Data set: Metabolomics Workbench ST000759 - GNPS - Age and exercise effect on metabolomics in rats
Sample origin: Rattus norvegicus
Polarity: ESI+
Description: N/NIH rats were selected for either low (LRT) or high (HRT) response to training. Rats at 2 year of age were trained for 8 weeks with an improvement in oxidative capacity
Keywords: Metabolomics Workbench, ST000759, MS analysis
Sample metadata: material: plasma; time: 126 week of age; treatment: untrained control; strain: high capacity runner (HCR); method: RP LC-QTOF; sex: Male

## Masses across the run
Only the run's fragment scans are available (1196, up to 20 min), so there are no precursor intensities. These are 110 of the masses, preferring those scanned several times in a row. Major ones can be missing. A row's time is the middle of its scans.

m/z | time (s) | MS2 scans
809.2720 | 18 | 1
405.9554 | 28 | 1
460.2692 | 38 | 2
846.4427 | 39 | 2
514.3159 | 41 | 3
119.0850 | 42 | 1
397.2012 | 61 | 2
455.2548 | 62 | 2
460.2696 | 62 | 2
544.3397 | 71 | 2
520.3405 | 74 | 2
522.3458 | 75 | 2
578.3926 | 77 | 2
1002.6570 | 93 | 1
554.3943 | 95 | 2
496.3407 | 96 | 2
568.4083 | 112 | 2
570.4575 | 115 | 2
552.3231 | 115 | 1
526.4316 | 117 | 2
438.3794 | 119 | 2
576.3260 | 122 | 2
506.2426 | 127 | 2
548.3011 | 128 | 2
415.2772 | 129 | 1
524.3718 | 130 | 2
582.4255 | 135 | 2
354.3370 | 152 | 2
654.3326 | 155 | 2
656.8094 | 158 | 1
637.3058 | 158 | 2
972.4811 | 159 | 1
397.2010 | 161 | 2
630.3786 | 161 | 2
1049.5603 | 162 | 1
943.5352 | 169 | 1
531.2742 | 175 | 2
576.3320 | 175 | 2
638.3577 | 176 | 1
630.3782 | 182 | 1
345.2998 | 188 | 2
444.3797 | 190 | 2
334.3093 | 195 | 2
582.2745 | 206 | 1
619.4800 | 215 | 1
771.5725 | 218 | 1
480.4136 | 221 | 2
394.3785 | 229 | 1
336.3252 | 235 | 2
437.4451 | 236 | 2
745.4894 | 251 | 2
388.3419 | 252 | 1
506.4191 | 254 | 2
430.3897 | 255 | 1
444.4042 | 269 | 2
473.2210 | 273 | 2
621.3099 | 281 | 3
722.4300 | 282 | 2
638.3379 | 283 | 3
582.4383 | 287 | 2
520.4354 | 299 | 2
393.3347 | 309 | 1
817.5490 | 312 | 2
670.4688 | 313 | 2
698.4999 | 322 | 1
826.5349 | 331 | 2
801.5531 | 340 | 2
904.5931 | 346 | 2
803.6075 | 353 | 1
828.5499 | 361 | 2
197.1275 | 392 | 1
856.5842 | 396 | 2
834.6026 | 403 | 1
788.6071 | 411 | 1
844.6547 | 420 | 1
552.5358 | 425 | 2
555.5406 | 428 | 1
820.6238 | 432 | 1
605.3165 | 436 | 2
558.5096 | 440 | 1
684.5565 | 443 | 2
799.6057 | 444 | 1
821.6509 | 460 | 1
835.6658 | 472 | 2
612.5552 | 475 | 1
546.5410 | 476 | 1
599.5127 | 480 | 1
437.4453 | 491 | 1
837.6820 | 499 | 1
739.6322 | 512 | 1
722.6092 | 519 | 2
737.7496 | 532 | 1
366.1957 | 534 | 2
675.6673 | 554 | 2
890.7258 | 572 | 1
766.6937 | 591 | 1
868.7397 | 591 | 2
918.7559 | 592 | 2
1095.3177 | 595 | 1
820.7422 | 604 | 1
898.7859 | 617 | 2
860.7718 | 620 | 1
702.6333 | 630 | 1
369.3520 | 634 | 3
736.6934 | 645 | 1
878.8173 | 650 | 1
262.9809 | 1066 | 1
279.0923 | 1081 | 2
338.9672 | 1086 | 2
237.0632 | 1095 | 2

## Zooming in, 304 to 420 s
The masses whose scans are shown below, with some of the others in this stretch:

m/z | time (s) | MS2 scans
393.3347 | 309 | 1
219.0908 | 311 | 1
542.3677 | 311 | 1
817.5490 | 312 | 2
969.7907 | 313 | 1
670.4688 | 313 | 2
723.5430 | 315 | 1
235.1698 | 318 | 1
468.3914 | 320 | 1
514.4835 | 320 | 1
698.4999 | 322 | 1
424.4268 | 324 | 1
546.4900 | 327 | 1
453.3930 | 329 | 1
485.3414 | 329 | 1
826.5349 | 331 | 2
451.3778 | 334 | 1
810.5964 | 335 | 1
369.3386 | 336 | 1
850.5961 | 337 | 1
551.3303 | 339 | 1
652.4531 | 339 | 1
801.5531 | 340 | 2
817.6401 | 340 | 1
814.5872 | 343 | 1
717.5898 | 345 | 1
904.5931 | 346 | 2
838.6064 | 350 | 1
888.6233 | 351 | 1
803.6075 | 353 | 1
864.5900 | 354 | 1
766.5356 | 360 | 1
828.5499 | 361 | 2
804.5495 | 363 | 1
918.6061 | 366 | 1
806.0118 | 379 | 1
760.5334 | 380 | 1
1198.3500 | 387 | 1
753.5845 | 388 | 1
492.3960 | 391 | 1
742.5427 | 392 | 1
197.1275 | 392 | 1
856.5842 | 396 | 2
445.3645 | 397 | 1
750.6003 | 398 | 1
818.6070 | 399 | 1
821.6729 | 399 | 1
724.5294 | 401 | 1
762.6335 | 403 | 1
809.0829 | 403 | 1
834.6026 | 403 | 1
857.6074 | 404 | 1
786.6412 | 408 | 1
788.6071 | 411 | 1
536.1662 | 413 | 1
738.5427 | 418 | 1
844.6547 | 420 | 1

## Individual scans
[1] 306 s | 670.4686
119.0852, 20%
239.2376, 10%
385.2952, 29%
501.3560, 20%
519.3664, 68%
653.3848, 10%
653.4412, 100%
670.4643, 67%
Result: Neutral losses: NH3 to 653.4412. Fragments: 653.4412 C40H61O7+, 519.3664 C31H51O6+, 501.3560 C31H49O5+, 385.2952 C22H41O5+. Ion formula probably C40H64NO7+.

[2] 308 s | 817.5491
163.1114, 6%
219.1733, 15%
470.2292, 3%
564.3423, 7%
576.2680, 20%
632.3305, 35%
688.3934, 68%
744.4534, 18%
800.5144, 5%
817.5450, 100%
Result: Ion formula probably C48H73N4O7+. A better scan would help confirm this.

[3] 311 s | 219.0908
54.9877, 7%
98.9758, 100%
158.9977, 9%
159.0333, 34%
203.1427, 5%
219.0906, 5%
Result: Reads as metal adduct ion.

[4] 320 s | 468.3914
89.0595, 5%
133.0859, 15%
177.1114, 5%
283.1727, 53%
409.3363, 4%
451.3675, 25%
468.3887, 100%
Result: Neutral losses: NH3 to 451.3675. Ion formula probably C24H54NO7+. The call may need more than this one scan.

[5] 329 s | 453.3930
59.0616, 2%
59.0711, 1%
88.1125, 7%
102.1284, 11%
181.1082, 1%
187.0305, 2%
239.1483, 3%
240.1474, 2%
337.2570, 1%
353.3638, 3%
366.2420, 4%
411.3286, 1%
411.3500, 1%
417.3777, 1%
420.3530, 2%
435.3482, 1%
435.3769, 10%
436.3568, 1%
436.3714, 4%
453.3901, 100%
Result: By mass alone: 102.1284 C6H16N+, 88.1125 C5H14N+. No formula scored well. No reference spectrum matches.

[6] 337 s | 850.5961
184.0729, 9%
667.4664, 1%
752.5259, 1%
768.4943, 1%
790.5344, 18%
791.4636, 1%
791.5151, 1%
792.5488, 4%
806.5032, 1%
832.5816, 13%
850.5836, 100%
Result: Assigned product ions: 832.5816 C48H83NO8P+, 790.5344 C45H77NO8P+, 752.5259 C42H75NO8P+, 184.0729 C5H15NO4P+. Ion C48H85NO9P+, likely [M+H]+ of C48H84NO9P; structure open.

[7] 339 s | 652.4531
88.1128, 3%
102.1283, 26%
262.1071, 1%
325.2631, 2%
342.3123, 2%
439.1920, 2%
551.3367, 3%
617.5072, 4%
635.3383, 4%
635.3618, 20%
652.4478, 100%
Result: By mass alone: 102.1283 C6H16N+, 88.1128 C5H14N+. No formula scored well. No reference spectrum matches.

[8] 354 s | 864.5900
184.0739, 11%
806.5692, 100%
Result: Ion formula probably C47H88KNO8P+. Another ion of the same compound would help confirm this. Much of the strong signal is not assigned to this ion.

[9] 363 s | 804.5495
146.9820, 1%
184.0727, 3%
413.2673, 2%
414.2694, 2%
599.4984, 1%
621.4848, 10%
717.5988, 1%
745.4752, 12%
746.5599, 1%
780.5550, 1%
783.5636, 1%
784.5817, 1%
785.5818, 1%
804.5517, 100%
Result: Neutral losses: C3H9N to 745.4752. Fragments: 745.4752 C41H71NaO8P+, 146.9820 C2H5NaO4P+. Ion C44H80NNaO8P+, likely [M+Na]+ of C44H80NO8P; structure open.

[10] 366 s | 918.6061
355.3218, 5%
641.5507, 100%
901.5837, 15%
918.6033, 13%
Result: Neutral losses: NH3 to 901.5837. Fragment formulas: 901.5837 C48H86O13P+, 641.5507 C42H73O4+, 355.3218 C22H43O3+. Tentatively the lipid PI 39:4 (C48H85O13P, [M+NH4]+).

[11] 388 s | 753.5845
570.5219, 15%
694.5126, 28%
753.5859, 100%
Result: Neutral losses: C3H9N to 694.5126. Ion C41H83N2NaO6P+, likely [M+Na]+ of C41H83N2O6P; structure open.

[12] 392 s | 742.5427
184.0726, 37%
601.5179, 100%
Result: Fragment formulas: 601.5179 C39H69O4+, 184.0726 C5H15NO4P+. Ion formula probably C41H77NO8P+.

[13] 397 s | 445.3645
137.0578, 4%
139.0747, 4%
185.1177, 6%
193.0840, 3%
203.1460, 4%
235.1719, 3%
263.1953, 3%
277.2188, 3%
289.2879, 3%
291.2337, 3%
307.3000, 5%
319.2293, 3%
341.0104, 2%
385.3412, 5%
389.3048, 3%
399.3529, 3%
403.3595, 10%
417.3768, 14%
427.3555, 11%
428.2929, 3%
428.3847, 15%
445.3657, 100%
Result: Neutral losses: H2O to 427.3555. The ion is C29H49O3+. A better scan would help confirm this.

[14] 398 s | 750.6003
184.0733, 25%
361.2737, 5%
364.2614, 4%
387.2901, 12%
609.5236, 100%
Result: Candidate ion formulas, none certain: C41H85NO8P+, score 0.72; C48H80NO5+, score 0.11. The first would be C41H84NO8P as [M+H]+. Under C41H85NO8P+: peaks explained: 609.5236 C34H74O6P+, 387.2901 C25H39O3+, 361.2737 C23H37O3+, 184.0733 C5H15NO4P+. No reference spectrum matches.

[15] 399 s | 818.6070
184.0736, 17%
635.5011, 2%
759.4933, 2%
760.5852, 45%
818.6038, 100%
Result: Ion formula probably C48H85NO7P+. A better scan would help confirm this.

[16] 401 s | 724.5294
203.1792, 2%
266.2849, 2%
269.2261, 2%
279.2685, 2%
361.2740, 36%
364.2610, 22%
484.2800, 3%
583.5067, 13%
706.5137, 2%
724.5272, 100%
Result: Fragment formulas: 583.5067 C39H67O3+, 484.2800 C25H43NO6P+, 364.2610 C18H39NO4P+, 361.2740 C23H37O3+, 279.2685 C19H35O+, 266.2849 C18H36N+. Tentatively the lipid PE O-36:5 (C41H74NO7P, [M+H]+).

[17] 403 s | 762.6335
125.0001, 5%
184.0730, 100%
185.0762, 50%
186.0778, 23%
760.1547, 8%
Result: Tentatively the lipid SM 37:2;O2 (C42H83N2O6P, [M+NH4]+). What was isolated is the M+2 isotope of that ion.

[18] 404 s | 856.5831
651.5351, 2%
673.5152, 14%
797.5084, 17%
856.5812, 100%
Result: Neutral losses: C3H9N to 797.5084. Ion C48H84NNaO8P+, likely [M+Na]+ of C48H84NO8P; structure open.

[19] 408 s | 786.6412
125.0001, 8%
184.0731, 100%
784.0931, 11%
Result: Assigned product ions: 184.0731 C5H15NO4P+, 125.0001 C2H6O4P+. The ion is best explained as C45H89NO7P+.

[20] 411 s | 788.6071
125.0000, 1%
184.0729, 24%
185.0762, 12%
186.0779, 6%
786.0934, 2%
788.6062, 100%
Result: The ion is C44H85NO8P+. Class: Glycerophospholipids. What was isolated is the M+2 isotope of that ion.

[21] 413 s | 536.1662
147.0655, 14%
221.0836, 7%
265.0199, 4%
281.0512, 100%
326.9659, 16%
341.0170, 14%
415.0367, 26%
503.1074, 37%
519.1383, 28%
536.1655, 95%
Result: Reads as siloxane background ion.

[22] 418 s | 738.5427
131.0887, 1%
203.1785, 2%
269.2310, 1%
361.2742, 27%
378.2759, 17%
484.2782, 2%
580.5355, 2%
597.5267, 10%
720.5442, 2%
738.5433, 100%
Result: Fragment formulas: 597.5267 C40H69O3+, 378.2759 C19H41NO4P+, 361.2742 C23H37O3+. Ion C42H77NO7P+, likely [M+H]+ of C42H76NO7P; structure open. Class: Glycerophospholipids.

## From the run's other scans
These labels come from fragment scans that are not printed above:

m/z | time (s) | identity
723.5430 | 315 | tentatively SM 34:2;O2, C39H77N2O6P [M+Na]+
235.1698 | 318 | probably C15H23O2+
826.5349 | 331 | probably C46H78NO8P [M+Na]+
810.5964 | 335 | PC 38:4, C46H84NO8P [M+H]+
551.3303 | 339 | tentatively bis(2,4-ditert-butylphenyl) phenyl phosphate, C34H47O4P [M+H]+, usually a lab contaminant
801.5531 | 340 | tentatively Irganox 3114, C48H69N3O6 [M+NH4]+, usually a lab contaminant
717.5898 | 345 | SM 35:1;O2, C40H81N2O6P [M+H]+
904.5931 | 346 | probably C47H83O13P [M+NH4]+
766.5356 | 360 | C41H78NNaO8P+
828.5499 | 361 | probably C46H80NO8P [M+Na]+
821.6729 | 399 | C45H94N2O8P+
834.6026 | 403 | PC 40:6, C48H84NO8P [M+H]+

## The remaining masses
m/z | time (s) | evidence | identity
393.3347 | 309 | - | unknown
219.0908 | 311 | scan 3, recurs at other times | probably a metal adduct ion (perhaps background, or a peak's tail)
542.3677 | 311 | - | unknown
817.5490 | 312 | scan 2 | tentatively C48H73N4O7+
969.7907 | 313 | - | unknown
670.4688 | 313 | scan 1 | tentatively C40H64NO7+
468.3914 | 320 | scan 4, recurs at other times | tentatively C24H54NO7+ (perhaps background, or a peak's tail)
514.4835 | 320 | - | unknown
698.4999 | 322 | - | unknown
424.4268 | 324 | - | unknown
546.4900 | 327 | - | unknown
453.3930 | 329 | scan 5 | unknown
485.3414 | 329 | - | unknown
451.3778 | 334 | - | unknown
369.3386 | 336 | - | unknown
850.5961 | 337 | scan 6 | probably C48H84NO9P [M+H]+
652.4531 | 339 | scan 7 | unknown
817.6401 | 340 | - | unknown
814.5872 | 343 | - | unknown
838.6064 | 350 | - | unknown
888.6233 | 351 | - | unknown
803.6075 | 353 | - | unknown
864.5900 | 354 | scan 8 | tentatively C47H88KNO8P+ (the spectrum may be mixed)
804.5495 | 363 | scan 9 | probably C44H80NO8P [M+Na]+
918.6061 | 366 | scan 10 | tentatively PI 39:4, C48H85O13P [M+NH4]+
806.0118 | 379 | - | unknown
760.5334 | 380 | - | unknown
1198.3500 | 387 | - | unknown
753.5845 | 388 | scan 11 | probably C41H83N2O6P [M+Na]+
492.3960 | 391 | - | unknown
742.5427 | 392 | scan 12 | tentatively C41H77NO8P+
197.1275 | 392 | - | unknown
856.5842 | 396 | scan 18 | probably C48H84NO8P [M+Na]+
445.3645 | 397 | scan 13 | probably C29H49O3+
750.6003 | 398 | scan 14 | unknown
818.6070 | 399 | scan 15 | tentatively C48H85NO7P+
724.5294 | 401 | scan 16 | tentatively PE O-36:5, C41H74NO7P [M+H]+
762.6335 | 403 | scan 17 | perhaps an isotope peak of C42H87N3O6P+
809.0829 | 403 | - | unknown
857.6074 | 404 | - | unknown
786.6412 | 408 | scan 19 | C45H89NO7P+
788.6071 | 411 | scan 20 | perhaps an isotope peak of C44H85NO8P+
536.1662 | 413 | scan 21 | probably a siloxane background ion
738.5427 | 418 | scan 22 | probably C42H76NO7P [M+H]+
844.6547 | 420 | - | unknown